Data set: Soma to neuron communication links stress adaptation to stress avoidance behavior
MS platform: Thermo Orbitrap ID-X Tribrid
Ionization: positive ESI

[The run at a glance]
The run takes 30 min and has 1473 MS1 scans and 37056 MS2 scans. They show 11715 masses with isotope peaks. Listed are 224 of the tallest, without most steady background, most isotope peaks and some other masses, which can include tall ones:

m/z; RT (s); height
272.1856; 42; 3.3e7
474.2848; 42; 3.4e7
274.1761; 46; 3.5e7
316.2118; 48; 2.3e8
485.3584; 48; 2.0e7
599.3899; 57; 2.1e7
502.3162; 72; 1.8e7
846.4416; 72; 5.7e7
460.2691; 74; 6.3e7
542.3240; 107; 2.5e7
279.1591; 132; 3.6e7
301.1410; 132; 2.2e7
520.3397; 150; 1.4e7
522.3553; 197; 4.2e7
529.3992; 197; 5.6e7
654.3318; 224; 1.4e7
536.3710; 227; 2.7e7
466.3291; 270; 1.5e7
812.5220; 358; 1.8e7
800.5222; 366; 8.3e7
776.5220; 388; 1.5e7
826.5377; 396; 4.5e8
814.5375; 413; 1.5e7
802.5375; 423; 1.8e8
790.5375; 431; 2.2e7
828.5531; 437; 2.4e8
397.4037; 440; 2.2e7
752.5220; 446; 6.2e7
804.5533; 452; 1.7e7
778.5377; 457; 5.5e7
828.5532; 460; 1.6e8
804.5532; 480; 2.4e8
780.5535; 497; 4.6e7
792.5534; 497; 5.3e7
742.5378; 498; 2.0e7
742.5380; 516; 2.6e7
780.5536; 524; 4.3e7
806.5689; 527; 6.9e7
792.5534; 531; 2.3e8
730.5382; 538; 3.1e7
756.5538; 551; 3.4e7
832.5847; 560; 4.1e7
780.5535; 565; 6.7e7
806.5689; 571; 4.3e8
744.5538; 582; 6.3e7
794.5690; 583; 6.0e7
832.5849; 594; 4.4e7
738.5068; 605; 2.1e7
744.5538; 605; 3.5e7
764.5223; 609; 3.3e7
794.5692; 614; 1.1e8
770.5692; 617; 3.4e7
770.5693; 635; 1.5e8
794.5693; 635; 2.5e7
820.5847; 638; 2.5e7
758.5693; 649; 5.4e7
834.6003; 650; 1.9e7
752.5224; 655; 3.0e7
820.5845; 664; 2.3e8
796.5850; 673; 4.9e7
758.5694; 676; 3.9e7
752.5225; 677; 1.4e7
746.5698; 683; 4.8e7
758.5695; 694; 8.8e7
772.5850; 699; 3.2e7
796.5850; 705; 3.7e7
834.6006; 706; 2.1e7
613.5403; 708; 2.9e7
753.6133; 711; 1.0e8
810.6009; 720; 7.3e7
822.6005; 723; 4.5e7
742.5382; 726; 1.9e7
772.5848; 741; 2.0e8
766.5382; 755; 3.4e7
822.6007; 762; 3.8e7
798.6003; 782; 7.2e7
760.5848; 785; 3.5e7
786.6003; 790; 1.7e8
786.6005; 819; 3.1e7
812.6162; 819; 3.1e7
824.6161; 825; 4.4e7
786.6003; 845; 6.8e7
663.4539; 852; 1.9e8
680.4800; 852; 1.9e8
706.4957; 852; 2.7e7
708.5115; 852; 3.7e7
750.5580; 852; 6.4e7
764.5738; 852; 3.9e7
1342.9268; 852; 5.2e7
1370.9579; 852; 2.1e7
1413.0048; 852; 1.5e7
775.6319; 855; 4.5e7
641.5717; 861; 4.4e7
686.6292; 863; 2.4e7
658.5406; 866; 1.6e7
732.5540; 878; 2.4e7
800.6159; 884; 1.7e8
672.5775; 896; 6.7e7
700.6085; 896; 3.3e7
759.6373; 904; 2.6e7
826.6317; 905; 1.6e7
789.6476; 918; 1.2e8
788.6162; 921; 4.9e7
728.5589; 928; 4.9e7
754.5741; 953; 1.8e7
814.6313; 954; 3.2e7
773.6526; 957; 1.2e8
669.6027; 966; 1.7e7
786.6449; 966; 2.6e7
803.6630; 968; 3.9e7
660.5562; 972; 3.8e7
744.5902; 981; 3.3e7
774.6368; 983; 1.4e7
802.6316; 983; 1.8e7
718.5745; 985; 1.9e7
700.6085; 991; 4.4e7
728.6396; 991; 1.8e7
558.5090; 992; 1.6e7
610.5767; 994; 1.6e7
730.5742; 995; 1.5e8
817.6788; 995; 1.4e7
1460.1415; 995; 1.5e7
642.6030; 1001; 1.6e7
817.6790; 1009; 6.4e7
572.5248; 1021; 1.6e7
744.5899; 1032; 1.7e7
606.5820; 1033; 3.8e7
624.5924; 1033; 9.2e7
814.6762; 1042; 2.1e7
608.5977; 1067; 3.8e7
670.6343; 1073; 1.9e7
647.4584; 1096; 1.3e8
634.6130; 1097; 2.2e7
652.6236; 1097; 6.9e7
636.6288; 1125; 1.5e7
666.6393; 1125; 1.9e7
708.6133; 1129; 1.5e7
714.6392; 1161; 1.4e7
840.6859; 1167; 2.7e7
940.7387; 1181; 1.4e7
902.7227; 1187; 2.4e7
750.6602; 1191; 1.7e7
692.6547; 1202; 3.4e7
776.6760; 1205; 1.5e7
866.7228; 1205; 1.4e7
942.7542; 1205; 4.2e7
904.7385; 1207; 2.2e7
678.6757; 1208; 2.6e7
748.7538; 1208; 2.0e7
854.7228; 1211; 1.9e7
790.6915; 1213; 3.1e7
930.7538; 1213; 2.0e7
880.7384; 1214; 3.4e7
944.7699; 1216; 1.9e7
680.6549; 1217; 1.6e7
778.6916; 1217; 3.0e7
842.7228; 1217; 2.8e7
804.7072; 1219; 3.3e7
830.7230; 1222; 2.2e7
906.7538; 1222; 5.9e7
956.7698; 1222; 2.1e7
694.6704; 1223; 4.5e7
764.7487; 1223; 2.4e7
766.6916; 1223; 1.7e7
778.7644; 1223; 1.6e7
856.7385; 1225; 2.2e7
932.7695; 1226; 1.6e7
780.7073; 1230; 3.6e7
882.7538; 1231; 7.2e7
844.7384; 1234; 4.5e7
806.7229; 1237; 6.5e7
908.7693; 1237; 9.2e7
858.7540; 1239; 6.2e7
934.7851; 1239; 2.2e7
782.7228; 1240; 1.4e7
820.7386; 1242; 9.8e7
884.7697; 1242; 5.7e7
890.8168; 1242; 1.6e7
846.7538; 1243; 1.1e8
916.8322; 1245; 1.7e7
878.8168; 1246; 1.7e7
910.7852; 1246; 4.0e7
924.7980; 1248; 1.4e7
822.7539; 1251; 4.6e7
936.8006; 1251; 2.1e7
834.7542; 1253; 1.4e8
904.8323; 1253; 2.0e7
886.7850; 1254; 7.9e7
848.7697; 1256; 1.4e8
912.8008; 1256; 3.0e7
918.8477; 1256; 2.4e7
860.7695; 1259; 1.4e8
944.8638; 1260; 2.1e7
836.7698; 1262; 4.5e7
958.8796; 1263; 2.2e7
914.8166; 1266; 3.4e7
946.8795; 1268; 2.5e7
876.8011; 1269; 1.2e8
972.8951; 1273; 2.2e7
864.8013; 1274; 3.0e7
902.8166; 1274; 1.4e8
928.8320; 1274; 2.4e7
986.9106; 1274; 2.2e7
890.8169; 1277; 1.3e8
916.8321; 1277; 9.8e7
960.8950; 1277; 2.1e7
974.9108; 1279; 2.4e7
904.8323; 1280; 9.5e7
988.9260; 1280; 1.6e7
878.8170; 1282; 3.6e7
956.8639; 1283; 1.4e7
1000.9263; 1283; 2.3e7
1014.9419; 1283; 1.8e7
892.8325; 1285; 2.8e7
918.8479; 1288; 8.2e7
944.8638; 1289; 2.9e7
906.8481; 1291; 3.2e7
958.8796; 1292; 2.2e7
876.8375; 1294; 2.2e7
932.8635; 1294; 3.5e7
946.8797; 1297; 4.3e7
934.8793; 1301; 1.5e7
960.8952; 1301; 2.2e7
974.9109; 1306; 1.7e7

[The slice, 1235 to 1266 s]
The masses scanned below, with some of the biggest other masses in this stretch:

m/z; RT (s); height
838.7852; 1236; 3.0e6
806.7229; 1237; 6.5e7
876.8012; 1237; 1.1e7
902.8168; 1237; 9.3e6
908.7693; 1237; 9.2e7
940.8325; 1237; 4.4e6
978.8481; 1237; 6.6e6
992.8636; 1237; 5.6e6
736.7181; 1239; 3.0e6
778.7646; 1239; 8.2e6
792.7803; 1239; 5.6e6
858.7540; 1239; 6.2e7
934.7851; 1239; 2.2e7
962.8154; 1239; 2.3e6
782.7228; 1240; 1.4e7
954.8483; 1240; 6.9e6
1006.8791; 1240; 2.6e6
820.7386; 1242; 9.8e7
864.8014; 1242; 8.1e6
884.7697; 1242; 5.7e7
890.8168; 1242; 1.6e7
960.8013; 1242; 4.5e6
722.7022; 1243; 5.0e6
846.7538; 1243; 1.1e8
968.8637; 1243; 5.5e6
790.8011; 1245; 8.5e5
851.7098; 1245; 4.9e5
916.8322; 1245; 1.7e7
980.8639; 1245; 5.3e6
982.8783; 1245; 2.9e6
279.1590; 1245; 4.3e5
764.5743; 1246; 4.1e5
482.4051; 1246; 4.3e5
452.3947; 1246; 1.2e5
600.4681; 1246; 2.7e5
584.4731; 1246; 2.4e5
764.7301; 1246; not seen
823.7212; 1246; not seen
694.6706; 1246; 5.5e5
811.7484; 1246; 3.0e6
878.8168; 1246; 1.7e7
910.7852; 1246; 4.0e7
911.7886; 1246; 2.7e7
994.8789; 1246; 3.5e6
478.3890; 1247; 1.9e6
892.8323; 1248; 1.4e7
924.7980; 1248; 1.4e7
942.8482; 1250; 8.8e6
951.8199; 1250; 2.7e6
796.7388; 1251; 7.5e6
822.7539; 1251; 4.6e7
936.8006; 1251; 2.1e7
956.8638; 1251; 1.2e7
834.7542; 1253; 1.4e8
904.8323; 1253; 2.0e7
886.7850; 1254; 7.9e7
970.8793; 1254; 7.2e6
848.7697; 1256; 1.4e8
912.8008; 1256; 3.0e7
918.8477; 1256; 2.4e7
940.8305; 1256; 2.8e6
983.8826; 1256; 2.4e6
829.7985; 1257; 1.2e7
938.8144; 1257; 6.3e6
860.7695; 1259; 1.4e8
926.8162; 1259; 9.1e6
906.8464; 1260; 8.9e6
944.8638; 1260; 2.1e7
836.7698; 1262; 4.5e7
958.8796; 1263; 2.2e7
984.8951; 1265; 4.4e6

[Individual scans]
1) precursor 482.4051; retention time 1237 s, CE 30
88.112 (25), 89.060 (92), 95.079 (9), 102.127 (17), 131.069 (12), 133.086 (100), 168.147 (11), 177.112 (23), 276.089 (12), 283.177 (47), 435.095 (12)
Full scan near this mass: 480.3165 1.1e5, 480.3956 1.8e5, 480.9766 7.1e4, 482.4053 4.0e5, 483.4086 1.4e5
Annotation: The ion is C25H56NO7+. Confidence 0.98. Likely class: Organooxygen compounds.

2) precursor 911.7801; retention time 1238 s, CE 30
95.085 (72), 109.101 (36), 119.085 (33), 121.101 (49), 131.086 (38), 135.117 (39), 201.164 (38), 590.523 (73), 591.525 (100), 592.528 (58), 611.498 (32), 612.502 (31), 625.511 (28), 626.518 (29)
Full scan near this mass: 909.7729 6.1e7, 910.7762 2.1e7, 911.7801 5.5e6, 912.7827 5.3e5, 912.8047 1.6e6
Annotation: The ion is C57H103N2O6+. Another ion of the same compound would help confirm this. Confidence 0.98.
Annotated peaks: m/z 95.085 C7H11+; m/z 109.101 C8H13+; m/z 119.085 C9H11+; m/z 121.101 C9H13+; m/z 131.086 C10H11+; m/z 135.117 C10H15+; m/z 201.164 C15H21+; m/z 591.525 C40H67N2O+; m/z 592.528 C37H70NO4+; m/z 611.498 C35H67N2O6+

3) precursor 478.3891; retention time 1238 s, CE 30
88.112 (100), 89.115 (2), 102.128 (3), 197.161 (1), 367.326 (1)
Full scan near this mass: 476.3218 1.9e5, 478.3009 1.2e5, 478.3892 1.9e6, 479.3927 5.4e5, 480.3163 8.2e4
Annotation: The ion is C29H52NO4+. Confidence 0.92.
Annotated peaks: m/z 88.112 C5H14N+

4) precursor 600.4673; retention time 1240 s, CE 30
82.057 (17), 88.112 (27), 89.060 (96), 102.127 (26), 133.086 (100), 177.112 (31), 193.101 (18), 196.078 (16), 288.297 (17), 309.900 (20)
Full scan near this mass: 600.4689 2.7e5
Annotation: The ion is C30H66NO10+. Confidence 0.99. Likely class: Organooxygen compounds.
Annotated peaks: m/z 89.060 C4H9O2+; m/z 133.086 C6H13O3+; m/z 177.112 C8H17O4+; m/z 193.101 C15H13+

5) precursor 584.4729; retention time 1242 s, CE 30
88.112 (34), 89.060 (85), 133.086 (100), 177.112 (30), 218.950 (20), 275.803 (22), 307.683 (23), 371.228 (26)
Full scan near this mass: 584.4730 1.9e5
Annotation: The ion is C30H66NO9+. Confidence 0.97. Likely class: Organooxygen compounds.
Annotated peaks: m/z 89.060 C4H9O2+; m/z 133.086 C6H13O3+; m/z 177.112 C8H17O4+

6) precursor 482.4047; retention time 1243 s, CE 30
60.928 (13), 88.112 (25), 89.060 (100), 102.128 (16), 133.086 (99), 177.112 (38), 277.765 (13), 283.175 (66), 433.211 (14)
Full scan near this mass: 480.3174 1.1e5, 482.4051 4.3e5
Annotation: The ion is C25H56NO7+. Confidence 0.98. Likely class: Organooxygen compounds.
Annotated peaks: m/z 283.175 C12H27O7+

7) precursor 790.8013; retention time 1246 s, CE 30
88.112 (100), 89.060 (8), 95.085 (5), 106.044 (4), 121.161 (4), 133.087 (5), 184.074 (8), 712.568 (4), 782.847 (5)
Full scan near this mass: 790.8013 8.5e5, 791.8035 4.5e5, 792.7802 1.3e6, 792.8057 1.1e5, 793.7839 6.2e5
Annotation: Fragments with one fitting formula: 89.060 C4H9O2+, 88.112 C5H14N+. No confident formula. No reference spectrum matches.

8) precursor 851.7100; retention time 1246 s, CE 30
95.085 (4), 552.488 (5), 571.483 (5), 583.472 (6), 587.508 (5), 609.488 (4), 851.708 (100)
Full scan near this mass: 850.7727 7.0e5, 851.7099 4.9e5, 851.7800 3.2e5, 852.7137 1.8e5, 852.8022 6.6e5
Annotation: Tentative composition C53H96NaO6+. Confidence 0.55.
Annotated peaks: m/z 95.085 C7H11+; m/z 583.472 C38H63O4+; m/z 851.708 C53H96NaO6+ precursor

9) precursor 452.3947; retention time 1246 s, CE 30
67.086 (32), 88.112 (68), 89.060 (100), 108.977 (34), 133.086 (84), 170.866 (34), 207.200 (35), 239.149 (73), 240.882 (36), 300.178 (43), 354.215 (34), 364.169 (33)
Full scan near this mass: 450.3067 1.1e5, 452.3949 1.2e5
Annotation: Tentative composition C24H54NO6+. Confidence 0.78. Likely class: Organooxygen compounds. This scan alone may not settle the call.
Annotated peaks: m/z 239.149 C10H23O6+

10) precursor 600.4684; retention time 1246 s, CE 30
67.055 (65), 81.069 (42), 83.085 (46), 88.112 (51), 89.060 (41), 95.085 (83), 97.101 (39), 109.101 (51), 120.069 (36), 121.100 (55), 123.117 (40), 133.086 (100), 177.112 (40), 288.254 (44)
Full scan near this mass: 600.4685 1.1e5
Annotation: The ion is C30H66NO10+. Confidence 0.91. Likely class: Organooxygen compounds.
Annotated peaks: m/z 67.055 C5H7+; m/z 81.069 C6H9+; m/z 83.085 C6H11+; m/z 89.060 C4H9O2+; m/z 95.085 C7H11+; m/z 97.101 C7H13+; m/z 109.101 C8H13+; m/z 121.100 C9H13+; m/z 123.117 C9H15+; m/z 133.086 C6H13O3+; m/z 177.112 C8H17O4+; m/z 288.254 C16H34NO3+

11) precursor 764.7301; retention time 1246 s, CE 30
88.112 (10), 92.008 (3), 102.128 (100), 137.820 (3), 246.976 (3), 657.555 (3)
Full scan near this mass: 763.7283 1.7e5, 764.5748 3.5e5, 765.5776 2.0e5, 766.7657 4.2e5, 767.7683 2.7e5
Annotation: Fragments with one fitting formula: 102.128 C6H16N+, 88.112 C5H14N+. No confident formula. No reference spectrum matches.

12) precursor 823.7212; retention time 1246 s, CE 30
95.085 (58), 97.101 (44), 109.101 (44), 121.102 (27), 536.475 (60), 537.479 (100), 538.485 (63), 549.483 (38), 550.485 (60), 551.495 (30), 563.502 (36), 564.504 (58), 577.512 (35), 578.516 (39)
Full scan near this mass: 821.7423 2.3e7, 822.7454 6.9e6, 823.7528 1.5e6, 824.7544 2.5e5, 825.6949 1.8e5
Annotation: Fragments with one fitting formula: 109.101 C8H13+, 97.101 C7H13+, 95.085 C7H11+. No confident formula. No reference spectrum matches.

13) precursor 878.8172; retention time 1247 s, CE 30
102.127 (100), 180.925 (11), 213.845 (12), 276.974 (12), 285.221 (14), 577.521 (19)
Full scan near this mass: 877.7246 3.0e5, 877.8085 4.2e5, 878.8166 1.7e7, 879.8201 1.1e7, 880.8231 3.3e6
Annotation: The ion is C55H108NO6+. Confidence 0.91.
Annotated peaks: m/z 285.221 C20H29O+

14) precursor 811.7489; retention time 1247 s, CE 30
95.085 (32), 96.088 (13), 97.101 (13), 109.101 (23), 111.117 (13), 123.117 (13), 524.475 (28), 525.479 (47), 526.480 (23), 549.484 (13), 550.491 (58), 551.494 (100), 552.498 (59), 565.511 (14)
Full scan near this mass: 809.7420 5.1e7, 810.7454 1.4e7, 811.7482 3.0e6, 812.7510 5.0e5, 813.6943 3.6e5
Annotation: The ion is C49H99N2O6+. Another ion of the same compound would help confirm this.

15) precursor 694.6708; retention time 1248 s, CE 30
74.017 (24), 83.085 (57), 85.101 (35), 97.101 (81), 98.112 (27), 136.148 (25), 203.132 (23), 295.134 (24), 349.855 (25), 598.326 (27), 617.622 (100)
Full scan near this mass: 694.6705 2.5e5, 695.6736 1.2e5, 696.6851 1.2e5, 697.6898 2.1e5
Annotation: Tentative composition C44H88NO4+. Confidence 0.78.
Annotated peaks: m/z 83.085 C6H11+; m/z 85.101 C6H13+; m/z 97.101 C7H13+; m/z 617.622 C42H81O2+ loss of C2H7NO2

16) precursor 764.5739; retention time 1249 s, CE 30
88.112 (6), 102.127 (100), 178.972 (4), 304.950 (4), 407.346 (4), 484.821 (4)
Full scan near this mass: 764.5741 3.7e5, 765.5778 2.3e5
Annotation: Fragments with one fitting formula: 102.127 C6H16N+, 88.112 C5H14N+. No confident formula. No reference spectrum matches.

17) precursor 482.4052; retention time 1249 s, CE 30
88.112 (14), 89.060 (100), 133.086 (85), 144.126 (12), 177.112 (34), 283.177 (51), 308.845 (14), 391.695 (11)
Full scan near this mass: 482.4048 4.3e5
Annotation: Ion C25H56NO7+, likely [M+NH4]+ of C25H52O7; structure open. Confidence 0.93. Likely class: Organooxygen compounds.
Possible structures for C25H52O7 [M+NH4]+ (probability): CCCCCCCCCCCCCOCCOCCOCCOCCOCCOCCO (28%); CCCCCCCCCCCC(C)OCCOCCOCCOCCOCCOCCO (in silico) (6%); something else (66%)

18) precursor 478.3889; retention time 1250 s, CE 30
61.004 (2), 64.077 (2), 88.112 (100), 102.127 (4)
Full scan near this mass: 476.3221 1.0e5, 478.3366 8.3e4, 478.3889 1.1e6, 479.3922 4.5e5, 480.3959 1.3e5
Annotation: The ion is C29H52NO4+. Confidence 0.92.
Annotated peaks: m/z 88.112 C5H14N+

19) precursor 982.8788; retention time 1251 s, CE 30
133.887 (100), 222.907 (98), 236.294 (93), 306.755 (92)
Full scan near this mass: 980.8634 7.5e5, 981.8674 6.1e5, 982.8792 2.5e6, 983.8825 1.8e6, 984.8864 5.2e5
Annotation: Tentative composition C63H116NO6+. Much of the strong signal is not assigned to this ion.

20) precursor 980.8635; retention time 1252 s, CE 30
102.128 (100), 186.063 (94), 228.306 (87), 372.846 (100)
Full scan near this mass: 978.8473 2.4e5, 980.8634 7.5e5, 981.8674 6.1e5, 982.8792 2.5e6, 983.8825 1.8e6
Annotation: Tentative composition C63H114NO6+. Much of the strong signal is not assigned to this ion.

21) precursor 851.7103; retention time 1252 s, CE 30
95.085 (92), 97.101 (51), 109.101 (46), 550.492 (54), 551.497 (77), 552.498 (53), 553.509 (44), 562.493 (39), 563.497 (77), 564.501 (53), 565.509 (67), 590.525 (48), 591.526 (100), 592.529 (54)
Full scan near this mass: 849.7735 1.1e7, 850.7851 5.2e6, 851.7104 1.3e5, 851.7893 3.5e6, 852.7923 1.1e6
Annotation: Tentative composition C53H96NaO6+. This scan alone may not settle the call. The spectrum may be mixed.

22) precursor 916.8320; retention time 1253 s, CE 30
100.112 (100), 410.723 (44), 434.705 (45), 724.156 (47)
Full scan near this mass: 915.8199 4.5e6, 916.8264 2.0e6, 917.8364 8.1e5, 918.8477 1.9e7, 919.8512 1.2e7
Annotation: Tentative composition C58H110NO6+.

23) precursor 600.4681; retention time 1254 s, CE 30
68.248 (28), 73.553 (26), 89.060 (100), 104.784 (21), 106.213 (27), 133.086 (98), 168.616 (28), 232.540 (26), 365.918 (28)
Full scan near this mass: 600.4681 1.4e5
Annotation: [M+NH4]+ of C30H62O10; probably Polidocanol, CCCCCCCCCCCCOCCOCCOCCOCCOCCOCCOCCOCCOCCO or a near isomer. Confidence 0.81. Likely class: Organooxygen compounds.
Possible structures for C30H62O10 [M+NH4]+ (probability): Polidocanol, CCCCCCCCCCCCOCCOCCOCCOCCOCCOCCOCCOCCOCCO (38%); something else (62%)
Annotated peaks: m/z 89.060 C4H9O2+; m/z 133.086 C6H13O3+

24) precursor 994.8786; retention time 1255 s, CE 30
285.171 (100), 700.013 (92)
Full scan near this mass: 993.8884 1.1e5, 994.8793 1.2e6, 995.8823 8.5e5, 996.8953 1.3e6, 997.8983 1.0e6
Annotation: Tentative composition C64H116NO6+. This scan alone may not settle the call. Confidence 0.72.
Annotated peaks: m/z 285.171 C18H23NO2+•

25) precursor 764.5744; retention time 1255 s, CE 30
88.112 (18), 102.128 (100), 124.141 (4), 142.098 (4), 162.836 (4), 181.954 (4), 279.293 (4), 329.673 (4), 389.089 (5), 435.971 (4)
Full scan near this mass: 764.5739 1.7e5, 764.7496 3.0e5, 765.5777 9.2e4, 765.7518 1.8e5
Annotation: Fragments with one fitting formula: 102.128 C6H16N+, 88.112 C5H14N+. No confident formula. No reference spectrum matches. The spectrum may be mixed.

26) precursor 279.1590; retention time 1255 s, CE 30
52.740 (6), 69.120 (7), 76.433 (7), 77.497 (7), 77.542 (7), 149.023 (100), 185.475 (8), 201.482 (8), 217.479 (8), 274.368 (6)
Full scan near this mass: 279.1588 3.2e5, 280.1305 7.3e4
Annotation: The ion is C16H23O4+. Confidence 0.98. Likely class: Benzene and substituted derivatives. This scan alone may not settle the call.
Possible structures for C16H22O4 [M+H]+ (probability): Diisobutyl phthalate, CC(C)COC(=O)c1ccccc1C(=O)OCC(C)C (23%); Dibutyl phthalate, CCCCOC(=O)c1ccccc1C(=O)OCCCC (7%); Octyl hydrogen phthalate, CCCCCCCCOC(=O)c1ccccc1C(=O)O (7%); 2-Methyl butyl propyl phthalate, CCCOC(=O)c1ccccc1C(=O)OCC(C)CC (3%); something else (60%)
Annotated peaks: m/z 149.023 C8H5O3+

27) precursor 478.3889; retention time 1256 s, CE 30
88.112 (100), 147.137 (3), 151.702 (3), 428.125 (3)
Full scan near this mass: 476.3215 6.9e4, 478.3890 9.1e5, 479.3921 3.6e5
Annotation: The ion is C29H52NO4+. Confidence 0.94. Likely class: Steroids and steroid derivatives.
Annotated peaks: m/z 88.112 C5H14N+

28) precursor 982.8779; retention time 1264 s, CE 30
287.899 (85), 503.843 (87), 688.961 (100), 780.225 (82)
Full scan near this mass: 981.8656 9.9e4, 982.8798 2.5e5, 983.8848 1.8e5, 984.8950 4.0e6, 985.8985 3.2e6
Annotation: Tentative composition C63H116NO6+. This scan alone may not settle the call. Much of the strong signal is not assigned to this ion.

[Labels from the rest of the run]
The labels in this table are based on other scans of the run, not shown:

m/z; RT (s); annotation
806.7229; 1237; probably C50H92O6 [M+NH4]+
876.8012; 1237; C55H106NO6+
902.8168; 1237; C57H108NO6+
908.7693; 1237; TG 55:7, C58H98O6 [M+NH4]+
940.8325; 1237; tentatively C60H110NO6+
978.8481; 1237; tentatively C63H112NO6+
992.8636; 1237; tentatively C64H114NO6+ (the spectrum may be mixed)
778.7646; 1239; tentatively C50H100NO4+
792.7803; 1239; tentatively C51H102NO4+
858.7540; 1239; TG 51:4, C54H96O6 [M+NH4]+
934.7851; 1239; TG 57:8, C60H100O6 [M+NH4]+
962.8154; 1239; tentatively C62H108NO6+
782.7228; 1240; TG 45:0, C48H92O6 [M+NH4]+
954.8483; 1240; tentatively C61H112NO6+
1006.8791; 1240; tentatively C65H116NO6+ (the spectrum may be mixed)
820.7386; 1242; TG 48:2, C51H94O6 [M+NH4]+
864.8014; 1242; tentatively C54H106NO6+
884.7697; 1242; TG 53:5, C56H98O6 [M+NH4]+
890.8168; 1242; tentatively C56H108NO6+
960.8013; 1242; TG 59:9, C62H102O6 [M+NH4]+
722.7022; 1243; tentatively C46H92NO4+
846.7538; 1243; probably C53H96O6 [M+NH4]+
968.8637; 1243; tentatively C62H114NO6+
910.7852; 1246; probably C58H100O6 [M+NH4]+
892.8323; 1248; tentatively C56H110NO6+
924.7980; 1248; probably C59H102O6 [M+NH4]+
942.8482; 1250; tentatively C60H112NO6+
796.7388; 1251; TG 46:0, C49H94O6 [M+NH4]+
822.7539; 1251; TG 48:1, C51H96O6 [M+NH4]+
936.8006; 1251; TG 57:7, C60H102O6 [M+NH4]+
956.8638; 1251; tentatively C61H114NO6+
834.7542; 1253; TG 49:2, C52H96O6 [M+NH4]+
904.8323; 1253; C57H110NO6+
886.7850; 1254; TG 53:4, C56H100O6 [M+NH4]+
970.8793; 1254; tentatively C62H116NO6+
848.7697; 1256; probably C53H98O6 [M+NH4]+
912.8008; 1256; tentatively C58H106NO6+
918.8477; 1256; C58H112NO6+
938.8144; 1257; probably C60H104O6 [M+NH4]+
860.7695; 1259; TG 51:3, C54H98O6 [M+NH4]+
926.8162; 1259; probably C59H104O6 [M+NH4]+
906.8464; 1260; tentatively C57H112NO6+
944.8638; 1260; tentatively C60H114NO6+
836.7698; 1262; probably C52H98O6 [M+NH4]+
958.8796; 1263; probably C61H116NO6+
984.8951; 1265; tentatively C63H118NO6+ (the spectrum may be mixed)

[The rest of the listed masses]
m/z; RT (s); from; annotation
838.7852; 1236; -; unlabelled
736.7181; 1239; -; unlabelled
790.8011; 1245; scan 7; unlabelled
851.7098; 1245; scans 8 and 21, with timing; probably [M+Na]+ of the molecule that gives 846.7538 (C53H96O6)
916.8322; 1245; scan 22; tentatively C58H110NO6+
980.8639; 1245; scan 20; tentatively C63H114NO6+ (the spectrum may be mixed)
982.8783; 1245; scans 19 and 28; tentatively C63H116NO6+ (the spectrum may be mixed)
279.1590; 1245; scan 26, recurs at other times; probably C16H23O4+ (perhaps background, or a peak's tail)
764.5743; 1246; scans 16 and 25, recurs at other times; unlabelled (perhaps background, or a peak's tail)
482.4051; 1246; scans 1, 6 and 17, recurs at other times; probably C25H52O7 [M+NH4]+ (perhaps background, or a peak's tail)
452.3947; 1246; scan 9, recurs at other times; tentatively C24H54NO6+ (perhaps background, or a peak's tail)
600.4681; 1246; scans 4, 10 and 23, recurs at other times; likely Polidocanol or an isomer, C30H62O10 [M+NH4]+, usually a lab contaminant (perhaps background, or a peak's tail)
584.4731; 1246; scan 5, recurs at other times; C30H66NO9+ (perhaps background, or a peak's tail)
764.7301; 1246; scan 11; unlabelled
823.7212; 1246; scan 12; unlabelled
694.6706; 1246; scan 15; tentatively C44H88NO4+
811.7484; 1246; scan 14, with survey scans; probably an isotope peak of 808.7385, and not the ion that its scan alone suggests
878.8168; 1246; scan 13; C55H108NO6+
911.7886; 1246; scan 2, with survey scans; probably an isotope peak of 910.7852, and not the ion that its scan alone suggests
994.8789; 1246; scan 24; tentatively C64H116NO6+
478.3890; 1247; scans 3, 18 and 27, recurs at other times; C29H52NO4+ (perhaps background, or a peak's tail)
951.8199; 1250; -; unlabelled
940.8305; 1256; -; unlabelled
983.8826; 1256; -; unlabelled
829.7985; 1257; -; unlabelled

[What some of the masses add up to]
- At 1243 s, 2 masses probably come from one molecule, C53H96O6: 846.7538 [M+NH4]+ and 851.7098 [M+Na]+.